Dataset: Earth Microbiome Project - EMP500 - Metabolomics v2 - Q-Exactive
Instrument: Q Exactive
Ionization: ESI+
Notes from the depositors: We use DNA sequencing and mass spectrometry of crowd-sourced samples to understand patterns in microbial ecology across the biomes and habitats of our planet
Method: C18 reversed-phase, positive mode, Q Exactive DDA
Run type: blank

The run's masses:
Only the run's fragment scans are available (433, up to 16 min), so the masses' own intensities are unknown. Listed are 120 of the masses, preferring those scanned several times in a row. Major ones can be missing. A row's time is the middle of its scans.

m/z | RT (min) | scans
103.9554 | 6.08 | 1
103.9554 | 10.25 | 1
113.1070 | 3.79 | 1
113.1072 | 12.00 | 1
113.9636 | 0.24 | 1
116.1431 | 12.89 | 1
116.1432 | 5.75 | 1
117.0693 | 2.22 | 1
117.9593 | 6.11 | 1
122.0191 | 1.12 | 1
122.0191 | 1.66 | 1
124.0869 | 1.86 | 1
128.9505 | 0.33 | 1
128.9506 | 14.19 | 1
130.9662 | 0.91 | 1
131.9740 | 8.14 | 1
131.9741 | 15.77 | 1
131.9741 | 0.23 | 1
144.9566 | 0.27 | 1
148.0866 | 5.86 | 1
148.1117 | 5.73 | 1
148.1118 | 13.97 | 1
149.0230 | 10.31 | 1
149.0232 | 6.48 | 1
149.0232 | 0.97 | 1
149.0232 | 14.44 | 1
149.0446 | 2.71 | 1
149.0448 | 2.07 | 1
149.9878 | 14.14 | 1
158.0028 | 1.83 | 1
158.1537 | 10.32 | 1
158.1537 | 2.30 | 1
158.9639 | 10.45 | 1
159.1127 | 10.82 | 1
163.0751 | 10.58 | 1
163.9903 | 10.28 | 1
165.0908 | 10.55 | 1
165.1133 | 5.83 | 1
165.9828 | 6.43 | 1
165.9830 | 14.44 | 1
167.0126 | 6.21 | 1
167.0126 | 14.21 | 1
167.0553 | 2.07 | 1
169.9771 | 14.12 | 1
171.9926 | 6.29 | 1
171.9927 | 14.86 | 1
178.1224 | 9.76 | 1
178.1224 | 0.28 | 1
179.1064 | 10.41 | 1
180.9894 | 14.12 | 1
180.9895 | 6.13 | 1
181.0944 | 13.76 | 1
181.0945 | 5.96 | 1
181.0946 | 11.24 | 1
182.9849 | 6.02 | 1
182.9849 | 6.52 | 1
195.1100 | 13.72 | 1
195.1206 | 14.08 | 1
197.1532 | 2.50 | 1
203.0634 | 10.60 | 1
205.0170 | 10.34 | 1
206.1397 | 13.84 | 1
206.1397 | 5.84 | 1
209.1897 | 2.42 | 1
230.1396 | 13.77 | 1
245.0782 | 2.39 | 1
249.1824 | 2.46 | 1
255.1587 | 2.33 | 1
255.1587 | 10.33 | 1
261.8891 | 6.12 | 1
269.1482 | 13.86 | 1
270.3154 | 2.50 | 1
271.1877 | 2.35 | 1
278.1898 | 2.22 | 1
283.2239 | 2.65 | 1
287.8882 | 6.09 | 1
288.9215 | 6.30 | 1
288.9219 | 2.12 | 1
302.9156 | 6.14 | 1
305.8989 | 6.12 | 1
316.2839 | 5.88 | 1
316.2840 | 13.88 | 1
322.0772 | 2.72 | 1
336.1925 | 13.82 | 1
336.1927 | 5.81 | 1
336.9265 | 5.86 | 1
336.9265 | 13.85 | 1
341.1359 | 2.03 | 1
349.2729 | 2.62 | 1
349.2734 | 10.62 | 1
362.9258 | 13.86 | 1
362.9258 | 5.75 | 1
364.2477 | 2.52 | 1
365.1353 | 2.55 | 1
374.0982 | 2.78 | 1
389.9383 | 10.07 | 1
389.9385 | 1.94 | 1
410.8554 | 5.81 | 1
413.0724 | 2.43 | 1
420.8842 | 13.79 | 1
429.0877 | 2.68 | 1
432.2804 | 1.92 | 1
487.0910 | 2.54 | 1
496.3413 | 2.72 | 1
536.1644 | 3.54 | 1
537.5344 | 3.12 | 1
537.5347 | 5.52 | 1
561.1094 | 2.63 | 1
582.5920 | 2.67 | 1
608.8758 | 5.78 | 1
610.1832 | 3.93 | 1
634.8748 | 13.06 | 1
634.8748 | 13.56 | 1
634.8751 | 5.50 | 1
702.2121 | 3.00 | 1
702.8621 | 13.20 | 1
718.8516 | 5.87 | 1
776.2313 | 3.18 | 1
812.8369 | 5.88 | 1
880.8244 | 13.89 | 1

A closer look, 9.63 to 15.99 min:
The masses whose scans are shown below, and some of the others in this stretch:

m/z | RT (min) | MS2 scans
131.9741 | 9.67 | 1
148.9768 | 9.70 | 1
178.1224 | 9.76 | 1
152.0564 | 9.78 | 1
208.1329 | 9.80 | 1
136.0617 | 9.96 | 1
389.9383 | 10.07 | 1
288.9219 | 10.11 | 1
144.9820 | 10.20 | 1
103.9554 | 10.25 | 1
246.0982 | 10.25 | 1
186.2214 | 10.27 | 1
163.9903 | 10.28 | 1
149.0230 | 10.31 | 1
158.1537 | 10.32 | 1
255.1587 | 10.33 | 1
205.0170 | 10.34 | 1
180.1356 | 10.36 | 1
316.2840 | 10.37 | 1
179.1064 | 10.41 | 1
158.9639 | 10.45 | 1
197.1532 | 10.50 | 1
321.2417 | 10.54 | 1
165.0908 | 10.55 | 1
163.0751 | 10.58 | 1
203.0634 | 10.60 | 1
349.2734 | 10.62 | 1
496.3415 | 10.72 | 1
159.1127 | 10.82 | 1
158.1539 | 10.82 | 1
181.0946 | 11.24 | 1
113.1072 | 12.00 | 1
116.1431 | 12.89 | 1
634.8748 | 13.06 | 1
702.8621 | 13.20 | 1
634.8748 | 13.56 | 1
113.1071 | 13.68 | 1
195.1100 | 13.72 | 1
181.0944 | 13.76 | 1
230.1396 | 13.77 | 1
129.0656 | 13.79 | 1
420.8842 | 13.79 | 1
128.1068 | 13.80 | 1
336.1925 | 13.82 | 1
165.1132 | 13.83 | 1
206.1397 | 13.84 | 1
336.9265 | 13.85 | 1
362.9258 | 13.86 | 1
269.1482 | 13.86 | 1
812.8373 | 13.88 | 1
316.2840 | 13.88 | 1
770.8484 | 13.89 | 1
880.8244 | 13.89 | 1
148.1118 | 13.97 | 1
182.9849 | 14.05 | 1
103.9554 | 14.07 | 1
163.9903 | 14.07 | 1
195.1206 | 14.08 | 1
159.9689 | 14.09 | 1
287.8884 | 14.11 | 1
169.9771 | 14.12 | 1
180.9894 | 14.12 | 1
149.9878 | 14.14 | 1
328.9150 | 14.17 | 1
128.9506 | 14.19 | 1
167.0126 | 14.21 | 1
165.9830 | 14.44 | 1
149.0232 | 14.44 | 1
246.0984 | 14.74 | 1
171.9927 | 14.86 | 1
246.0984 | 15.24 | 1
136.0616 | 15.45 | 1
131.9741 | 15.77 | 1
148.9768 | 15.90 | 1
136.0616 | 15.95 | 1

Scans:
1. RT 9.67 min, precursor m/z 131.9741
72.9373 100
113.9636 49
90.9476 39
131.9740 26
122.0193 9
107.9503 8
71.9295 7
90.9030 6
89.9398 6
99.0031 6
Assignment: Reads as inorganic or metal-containing ion. (p = 0.80)

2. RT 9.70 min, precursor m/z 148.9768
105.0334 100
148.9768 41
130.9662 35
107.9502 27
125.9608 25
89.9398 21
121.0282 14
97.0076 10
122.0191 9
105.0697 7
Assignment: Likely iron adduct ion: FeC2H7NO3+. (p = 0.97)

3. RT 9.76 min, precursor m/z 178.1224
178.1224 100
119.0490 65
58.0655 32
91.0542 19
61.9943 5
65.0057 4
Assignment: The ion is C11H16NO+. (p = 1.00). Likely class: Benzene and substituted derivatives.
Assigned peaks:
58.0655 = C3H8N+
91.0542 = C7H7+
119.0490 = C8H7O+
178.1224 = C11H16NO+ precursor
Possible structures for C11H16NO [M]+ (probability):
(3-formylphenyl)methyl-trimethylazanium, C[N+](C)(C)Cc1cccc(C=O)c1, p=0.18
(2-formylphenyl)methyl-trimethylazanium, C[N+](C)(C)Cc1ccccc1C=O, p=0.18
trimethyl(phenacyl)azanium, C[N+](C)(C)CC(=O)c1ccccc1, p=0.16
(4-formylphenyl)methyl-trimethylazanium, C[N+](C)(C)Cc1ccc(C=O)cc1, p=0.04
other, p=0.44

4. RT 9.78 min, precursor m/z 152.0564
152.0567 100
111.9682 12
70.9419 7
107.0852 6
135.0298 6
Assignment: Tentative composition C5H6N5O+.

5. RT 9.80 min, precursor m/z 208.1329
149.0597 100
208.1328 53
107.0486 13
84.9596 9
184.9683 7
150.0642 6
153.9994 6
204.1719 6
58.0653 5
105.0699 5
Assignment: The ion is C12H18NO2+. (p = 1.00).
Assigned peaks:
58.0653 = C3H8N+
105.0699 = C8H9+
107.0486 = C7H7O+
149.0597 = C9H9O2+
208.1328 = C12H18NO2+ precursor

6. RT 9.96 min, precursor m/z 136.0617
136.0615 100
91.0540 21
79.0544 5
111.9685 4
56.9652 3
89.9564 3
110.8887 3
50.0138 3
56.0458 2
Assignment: Tentative composition C5H6N5+.

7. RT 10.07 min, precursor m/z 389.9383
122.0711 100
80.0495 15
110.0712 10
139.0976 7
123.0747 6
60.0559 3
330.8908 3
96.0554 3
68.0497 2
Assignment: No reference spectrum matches. No confident formula.

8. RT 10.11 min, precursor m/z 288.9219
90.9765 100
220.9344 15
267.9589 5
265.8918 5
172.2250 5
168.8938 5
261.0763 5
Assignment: Reads as inorganic or metal-containing ion. (p = 0.65)

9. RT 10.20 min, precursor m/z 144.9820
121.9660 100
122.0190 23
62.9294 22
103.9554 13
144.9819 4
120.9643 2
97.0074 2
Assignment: Reads as inorganic or metal-containing ion. (p = 0.80)

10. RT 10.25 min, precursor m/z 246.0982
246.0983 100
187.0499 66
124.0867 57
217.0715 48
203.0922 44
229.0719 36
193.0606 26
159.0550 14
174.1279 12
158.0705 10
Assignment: C11H12N5O2+; most likely C11H11N5O2 as [M+H]+. No structure assigned. (p = 0.98).
Assigned peaks:
158.0705 = C9H8N3+
159.0550 = C9H7N2O+
187.0499 = C10H7N2O2+
203.0922 = C10H11N4O+
217.0715 = C10H9N4O2+
229.0719 = C11H9N4O2+
246.0983 = C11H12N5O2+ precursor
Possible structures for C11H11N5O2 [M+H]+ (probability):
N=C1NC(=O)C(=C2CCNC(=O)c3[nH]ccc32)N1, p=0.12
other, p=0.88

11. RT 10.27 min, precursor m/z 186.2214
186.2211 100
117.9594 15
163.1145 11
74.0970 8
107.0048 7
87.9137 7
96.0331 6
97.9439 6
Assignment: Tentative composition C12H28N+.

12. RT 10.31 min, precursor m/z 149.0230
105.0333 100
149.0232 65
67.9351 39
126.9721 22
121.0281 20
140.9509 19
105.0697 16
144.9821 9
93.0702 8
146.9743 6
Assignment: The ion is C8H5O3+. A better scan would help confirm this. (p = 0.95).
Assigned peaks:
105.0333 = C7H5O+
121.0281 = C7H5O2+
149.0232 = C8H5O3+ precursor

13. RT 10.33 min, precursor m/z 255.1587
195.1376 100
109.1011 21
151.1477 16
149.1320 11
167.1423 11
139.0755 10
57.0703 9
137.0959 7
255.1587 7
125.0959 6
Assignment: C14H23O4+; most likely C14H22O4 as [M+H]+. No structure assigned. (p = 0.90).
Assigned peaks:
57.0703 = C4H9+
109.1011 = C8H13+
125.0959 = C8H13O+
137.0959 = C9H13O+
139.0755 = C8H11O2+
149.1320 = C11H17+
151.1477 = C11H19+
167.1423 = C11H19O+
195.1376 = C12H19O2+
255.1587 = C14H23O4+ precursor

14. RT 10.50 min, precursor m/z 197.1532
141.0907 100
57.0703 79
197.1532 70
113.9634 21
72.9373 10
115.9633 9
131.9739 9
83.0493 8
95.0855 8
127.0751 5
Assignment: C12H21O2+; most likely C12H20O2 as [M+H]+. No structure assigned. (p = 0.96).
Assigned peaks:
57.0703 = C4H9+
83.0493 = C5H7O+
95.0855 = C7H11+
127.0751 = C7H11O2+
141.0907 = C8H13O2+
197.1532 = C12H21O2+ precursor
Possible structures for C12H20O2 [M+H]+ (probability):
2-tert-butyl-5,5-dimethylcyclohexane-1,3-dione, CC1(C)CC(=O)C(C(C)(C)C)C(=O)C1, p=0.26
5,5-dimethyl-3-(2-methylpropoxy)cyclohex-2-en-1-one, CC(C)COC1=CC(=O)CC(C)(C)C1, p=0.06
other, p=0.68

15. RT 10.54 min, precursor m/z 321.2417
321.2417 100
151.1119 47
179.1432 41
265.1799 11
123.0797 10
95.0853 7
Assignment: The ion is C20H33O3+. (p = 0.99).
Assigned peaks:
95.0853 = C7H11+
123.0797 = C8H11O+
151.1119 = C10H15O+
179.1432 = C12H19O+
265.1799 = C16H25O3+
321.2417 = C20H33O3+ precursor

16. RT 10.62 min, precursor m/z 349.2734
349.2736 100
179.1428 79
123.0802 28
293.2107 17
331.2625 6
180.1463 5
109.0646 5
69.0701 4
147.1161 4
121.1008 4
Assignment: The ion is C22H37O3+. (p = 0.99).
Assigned peaks:
69.0701 = C5H9+
109.0646 = C7H9O+
121.1008 = C9H13+
123.0802 = C8H11O+
147.1161 = C11H15+
179.1428 = C12H19O+
293.2107 = C18H29O3+
331.2625 = C22H35O2+
349.2736 = C22H37O3+ precursor

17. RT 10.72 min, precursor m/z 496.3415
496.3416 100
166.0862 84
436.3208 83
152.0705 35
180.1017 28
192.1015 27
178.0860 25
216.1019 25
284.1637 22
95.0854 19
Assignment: The ion is C31H46NO4+. (p = 0.99).
Assigned peaks:
95.0854 = C7H11+
152.0705 = C8H10NO2+
166.0862 = C9H12NO2+
178.0860 = C10H12NO2+
180.1017 = C10H14NO2+
192.1015 = C11H14NO2+
216.1019 = C13H14NO2+
284.1637 = C18H22NO2+
436.3208 = C29H42NO2+
496.3416 = C31H46NO4+ precursor

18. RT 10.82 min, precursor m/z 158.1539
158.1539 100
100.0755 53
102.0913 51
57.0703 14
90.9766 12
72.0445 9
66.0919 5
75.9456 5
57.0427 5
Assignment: C9H20NO+; most likely C9H19NO as [M+H]+. No structure assigned. (p = 0.94).
Assigned peaks:
57.0703 = C4H9+
72.0445 = C3H6NO+
100.0755 = C5H10NO+
102.0913 = C5H12NO+
158.1539 = C9H20NO+ precursor
Possible structures for C9H19NO [M+H]+ (probability):
N,N-dibutylformamide, CCCCN(C=O)CCCC, p=0.49
N-butyl-N-(2-methylpropyl)formamide, CCCCN(C=O)CC(C)C, p=0.04
other, p=0.47

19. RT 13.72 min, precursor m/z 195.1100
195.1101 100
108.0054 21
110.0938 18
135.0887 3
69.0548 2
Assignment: C8H16N2NaO2+; most likely C8H16N2O2 as [M+Na]+. No structure assigned. (p = 0.98).
Assigned peaks:
108.0054 = C3H3NNaO2+
110.0938 = C5H13NNa+
135.0887 = C6H12N2Na+
195.1101 = C8H16N2NaO2+ precursor

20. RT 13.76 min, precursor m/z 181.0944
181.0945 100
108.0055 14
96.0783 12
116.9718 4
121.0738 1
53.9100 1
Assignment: C7H14N2NaO2+; most likely C7H14N2O2 as [M+Na]+. No structure assigned. (p = 0.97).
Assigned peaks:
96.0783 = C4H11NNa+
108.0055 = C3H3NNaO2+
121.0738 = C5H10N2Na+
181.0945 = C7H14N2NaO2+ precursor
Possible structures for C7H14N2O2 [M+Na]+ (probability):
N-(diethylcarbamoyl)acetamide, CCN(CC)C(=O)NC(C)=O, p=0.17
other, p=0.83

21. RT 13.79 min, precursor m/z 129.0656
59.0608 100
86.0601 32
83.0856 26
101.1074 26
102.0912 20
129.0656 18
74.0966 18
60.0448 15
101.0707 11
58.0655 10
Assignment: The ion is C5H9N2O2+. (p = 1.00).
Assigned peaks:
58.0655 = C3H8N+
59.0608 = C2H7N2+
60.0448 = C2H6NO+
86.0601 = C4H8NO+
101.0707 = C4H9N2O+
129.0656 = C5H9N2O2+ precursor

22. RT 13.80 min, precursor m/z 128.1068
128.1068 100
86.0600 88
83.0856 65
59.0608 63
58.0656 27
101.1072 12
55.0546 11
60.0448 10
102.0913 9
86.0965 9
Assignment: The ion is C7H14NO+. (p = 1.00).
Assigned peaks:
55.0546 = C4H7+
58.0656 = C3H8N+
60.0448 = C2H6NO+
83.0856 = C6H11+
86.0600 = C4H8NO+
86.0965 = C5H12N+
102.0913 = C5H12NO+
128.1068 = C7H14NO+ precursor

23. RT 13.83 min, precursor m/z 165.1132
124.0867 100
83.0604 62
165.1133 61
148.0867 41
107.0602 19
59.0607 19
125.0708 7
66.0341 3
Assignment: The ion is C8H13N4+. (p = 1.00).
Assigned peaks:
59.0607 = C2H7N2+
83.0604 = C4H7N2+
107.0602 = C6H7N2+
124.0867 = C6H10N3+
148.0867 = C8H10N3+
165.1133 = C8H13N4+ precursor

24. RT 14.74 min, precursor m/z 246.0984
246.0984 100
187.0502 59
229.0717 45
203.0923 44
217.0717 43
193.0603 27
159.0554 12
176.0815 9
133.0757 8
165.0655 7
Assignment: Tentatively N=C1NC(=O)C(=C2CCNC(=O)c3[nH]ccc32)N1 (C11H11N5O2, [M+H]+). (p = 0.59).
Assigned peaks:
133.0757 = C8H9N2+
159.0554 = C9H7N2O+
165.0655 = C8H9N2O2+
176.0815 = C9H10N3O+
187.0502 = C10H7N2O2+
193.0603 = C7H7N5O2+•
203.0923 = C10H11N4O+
217.0717 = C10H9N4O2+
229.0717 = C11H9N4O2+
246.0984 = C11H12N5O2+ precursor
Possible structures for C11H11N5O2 [M+H]+ (probability):
N=C1NC(=O)C(=C2CCNC(=O)c3[nH]ccc32)N1, p=0.59
NC1=NC(=C2CNC(=O)c3[nH]ccc3C2)C(=O)N1, p=0.06
other, p=0.35

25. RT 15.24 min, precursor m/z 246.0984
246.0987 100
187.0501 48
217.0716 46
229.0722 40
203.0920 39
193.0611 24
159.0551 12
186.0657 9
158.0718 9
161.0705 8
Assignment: Tentatively N=C1NC(=O)C(=C2CCNC(=O)c3[nH]ccc32)N1 (C11H11N5O2, [M+H]+). (p = 0.59).
Assigned peaks:
158.0718 = C9H8N3+
159.0551 = C9H7N2O+
161.0705 = C9H9N2O+
186.0657 = C10H8N3O+
187.0501 = C10H7N2O2+
203.0920 = C10H11N4O+
217.0716 = C10H9N4O2+
229.0722 = C11H9N4O2+
246.0987 = C11H12N5O2+ precursor
Possible structures for C11H11N5O2 [M+H]+ (probability):
N=C1NC(=O)C(=C2CCNC(=O)c3[nH]ccc32)N1, p=0.59
NC1=NC(=C2CNC(=O)c3[nH]ccc3C2)C(=O)N1, p=0.06
other, p=0.35

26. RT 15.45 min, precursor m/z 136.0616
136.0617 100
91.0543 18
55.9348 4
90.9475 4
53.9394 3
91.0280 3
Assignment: Tentative composition C5H6N5+. This spectrum alone may not be enough to confirm it.

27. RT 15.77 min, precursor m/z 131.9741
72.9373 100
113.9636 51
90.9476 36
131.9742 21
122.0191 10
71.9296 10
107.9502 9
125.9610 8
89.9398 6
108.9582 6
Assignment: Reads as inorganic or metal-containing ion. (p = 0.80)

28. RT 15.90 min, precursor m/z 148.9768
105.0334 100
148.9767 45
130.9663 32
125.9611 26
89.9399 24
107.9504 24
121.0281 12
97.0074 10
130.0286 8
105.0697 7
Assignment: Likely iron adduct ion: FeC2H7NO3+. (p = 0.97)

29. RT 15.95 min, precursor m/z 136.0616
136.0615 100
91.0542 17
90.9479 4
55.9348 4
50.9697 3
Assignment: Tentative composition C5H6N5+.

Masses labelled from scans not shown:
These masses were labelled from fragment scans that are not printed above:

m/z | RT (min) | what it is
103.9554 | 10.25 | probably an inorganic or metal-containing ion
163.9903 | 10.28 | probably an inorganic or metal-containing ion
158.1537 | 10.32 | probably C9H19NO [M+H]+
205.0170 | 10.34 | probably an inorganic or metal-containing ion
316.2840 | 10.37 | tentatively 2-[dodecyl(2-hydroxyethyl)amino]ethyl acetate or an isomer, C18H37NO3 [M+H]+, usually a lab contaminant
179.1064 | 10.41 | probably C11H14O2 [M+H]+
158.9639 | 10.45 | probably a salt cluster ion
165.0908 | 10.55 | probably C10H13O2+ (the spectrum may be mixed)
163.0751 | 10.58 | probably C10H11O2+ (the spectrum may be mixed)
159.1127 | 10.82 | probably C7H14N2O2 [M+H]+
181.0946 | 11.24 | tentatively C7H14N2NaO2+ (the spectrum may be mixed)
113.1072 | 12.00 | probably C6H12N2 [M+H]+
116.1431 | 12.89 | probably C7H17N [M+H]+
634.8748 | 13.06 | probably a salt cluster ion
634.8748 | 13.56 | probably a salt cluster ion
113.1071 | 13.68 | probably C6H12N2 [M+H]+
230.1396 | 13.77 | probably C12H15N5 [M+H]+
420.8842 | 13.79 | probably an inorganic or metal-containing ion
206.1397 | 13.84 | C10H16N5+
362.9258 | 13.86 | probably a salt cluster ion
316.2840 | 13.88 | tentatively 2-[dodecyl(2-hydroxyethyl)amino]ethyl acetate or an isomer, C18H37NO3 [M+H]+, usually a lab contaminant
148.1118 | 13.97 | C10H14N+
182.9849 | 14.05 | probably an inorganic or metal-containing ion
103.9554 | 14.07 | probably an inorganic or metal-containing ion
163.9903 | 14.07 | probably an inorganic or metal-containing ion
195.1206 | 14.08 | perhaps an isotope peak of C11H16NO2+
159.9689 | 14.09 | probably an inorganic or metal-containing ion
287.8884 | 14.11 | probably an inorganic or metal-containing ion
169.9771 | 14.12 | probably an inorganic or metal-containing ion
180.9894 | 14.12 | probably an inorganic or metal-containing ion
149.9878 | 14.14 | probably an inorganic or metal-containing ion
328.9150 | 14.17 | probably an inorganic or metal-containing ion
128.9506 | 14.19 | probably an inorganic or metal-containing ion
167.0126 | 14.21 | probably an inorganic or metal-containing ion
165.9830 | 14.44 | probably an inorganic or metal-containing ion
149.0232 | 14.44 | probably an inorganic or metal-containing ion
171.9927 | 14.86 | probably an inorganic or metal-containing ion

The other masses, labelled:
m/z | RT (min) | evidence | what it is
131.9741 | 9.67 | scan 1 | probably an inorganic or metal-containing ion
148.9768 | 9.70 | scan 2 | probably an iron adduct ion
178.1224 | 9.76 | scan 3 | C11H16NO+
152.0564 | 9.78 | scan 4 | tentatively C5H6N5O+
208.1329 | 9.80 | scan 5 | C12H18NO2+
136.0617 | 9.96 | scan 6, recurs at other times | tentatively C5H6N5+ (perhaps background, or a peak's tail)
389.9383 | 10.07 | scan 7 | unknown
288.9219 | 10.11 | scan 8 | probably an inorganic or metal-containing ion
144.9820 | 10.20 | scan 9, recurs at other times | probably an inorganic or metal-containing ion (perhaps background, or a peak's tail)
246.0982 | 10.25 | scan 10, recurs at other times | probably C11H11N5O2 [M+H]+ (perhaps background, or a peak's tail)
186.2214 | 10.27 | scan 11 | tentatively C12H28N+
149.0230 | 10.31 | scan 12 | probably C8H5O3+
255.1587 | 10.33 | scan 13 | probably C14H22O4 [M+H]+
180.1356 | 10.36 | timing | probably [M+Na]+ of the molecule that gives 158.1537 (C9H19NO)
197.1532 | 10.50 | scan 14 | probably C12H20O2 [M+H]+
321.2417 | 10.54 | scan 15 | C20H33O3+
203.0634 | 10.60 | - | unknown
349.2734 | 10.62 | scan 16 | C22H37O3+
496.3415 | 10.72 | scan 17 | C31H46NO4+
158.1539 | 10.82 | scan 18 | probably C9H19NO [M+H]+
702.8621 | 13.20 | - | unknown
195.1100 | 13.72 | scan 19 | probably C8H16N2O2 [M+Na]+
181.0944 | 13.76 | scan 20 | probably C7H14N2O2 [M+Na]+
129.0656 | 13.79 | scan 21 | C5H9N2O2+
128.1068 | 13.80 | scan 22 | C7H14NO+
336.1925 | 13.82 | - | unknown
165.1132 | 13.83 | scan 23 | C8H13N4+
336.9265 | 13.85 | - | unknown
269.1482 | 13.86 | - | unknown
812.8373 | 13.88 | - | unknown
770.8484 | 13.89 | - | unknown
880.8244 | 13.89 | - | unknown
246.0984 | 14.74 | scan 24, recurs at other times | tentatively N=C1NC(=O)C(=C2CCNC(=O)c3[nH]ccc32)N1, C11H11N5O2 [M+H]+ (perhaps background, or a peak's tail)
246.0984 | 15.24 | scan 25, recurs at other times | tentatively N=C1NC(=O)C(=C2CCNC(=O)c3[nH]ccc32)N1, C11H11N5O2 [M+H]+ (perhaps background, or a peak's tail)
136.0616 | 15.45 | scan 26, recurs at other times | tentatively C5H6N5+ (perhaps background, or a peak's tail)
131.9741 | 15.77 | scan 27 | probably an inorganic or metal-containing ion
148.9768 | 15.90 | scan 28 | probably an iron adduct ion
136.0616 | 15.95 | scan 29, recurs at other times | tentatively C5H6N5+ (perhaps background, or a peak's tail)

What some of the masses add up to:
- At 10.32 min, 2 masses probably come from one molecule, C9H19NO: 158.1537 [M+H]+ and 180.1356 [M+Na]+.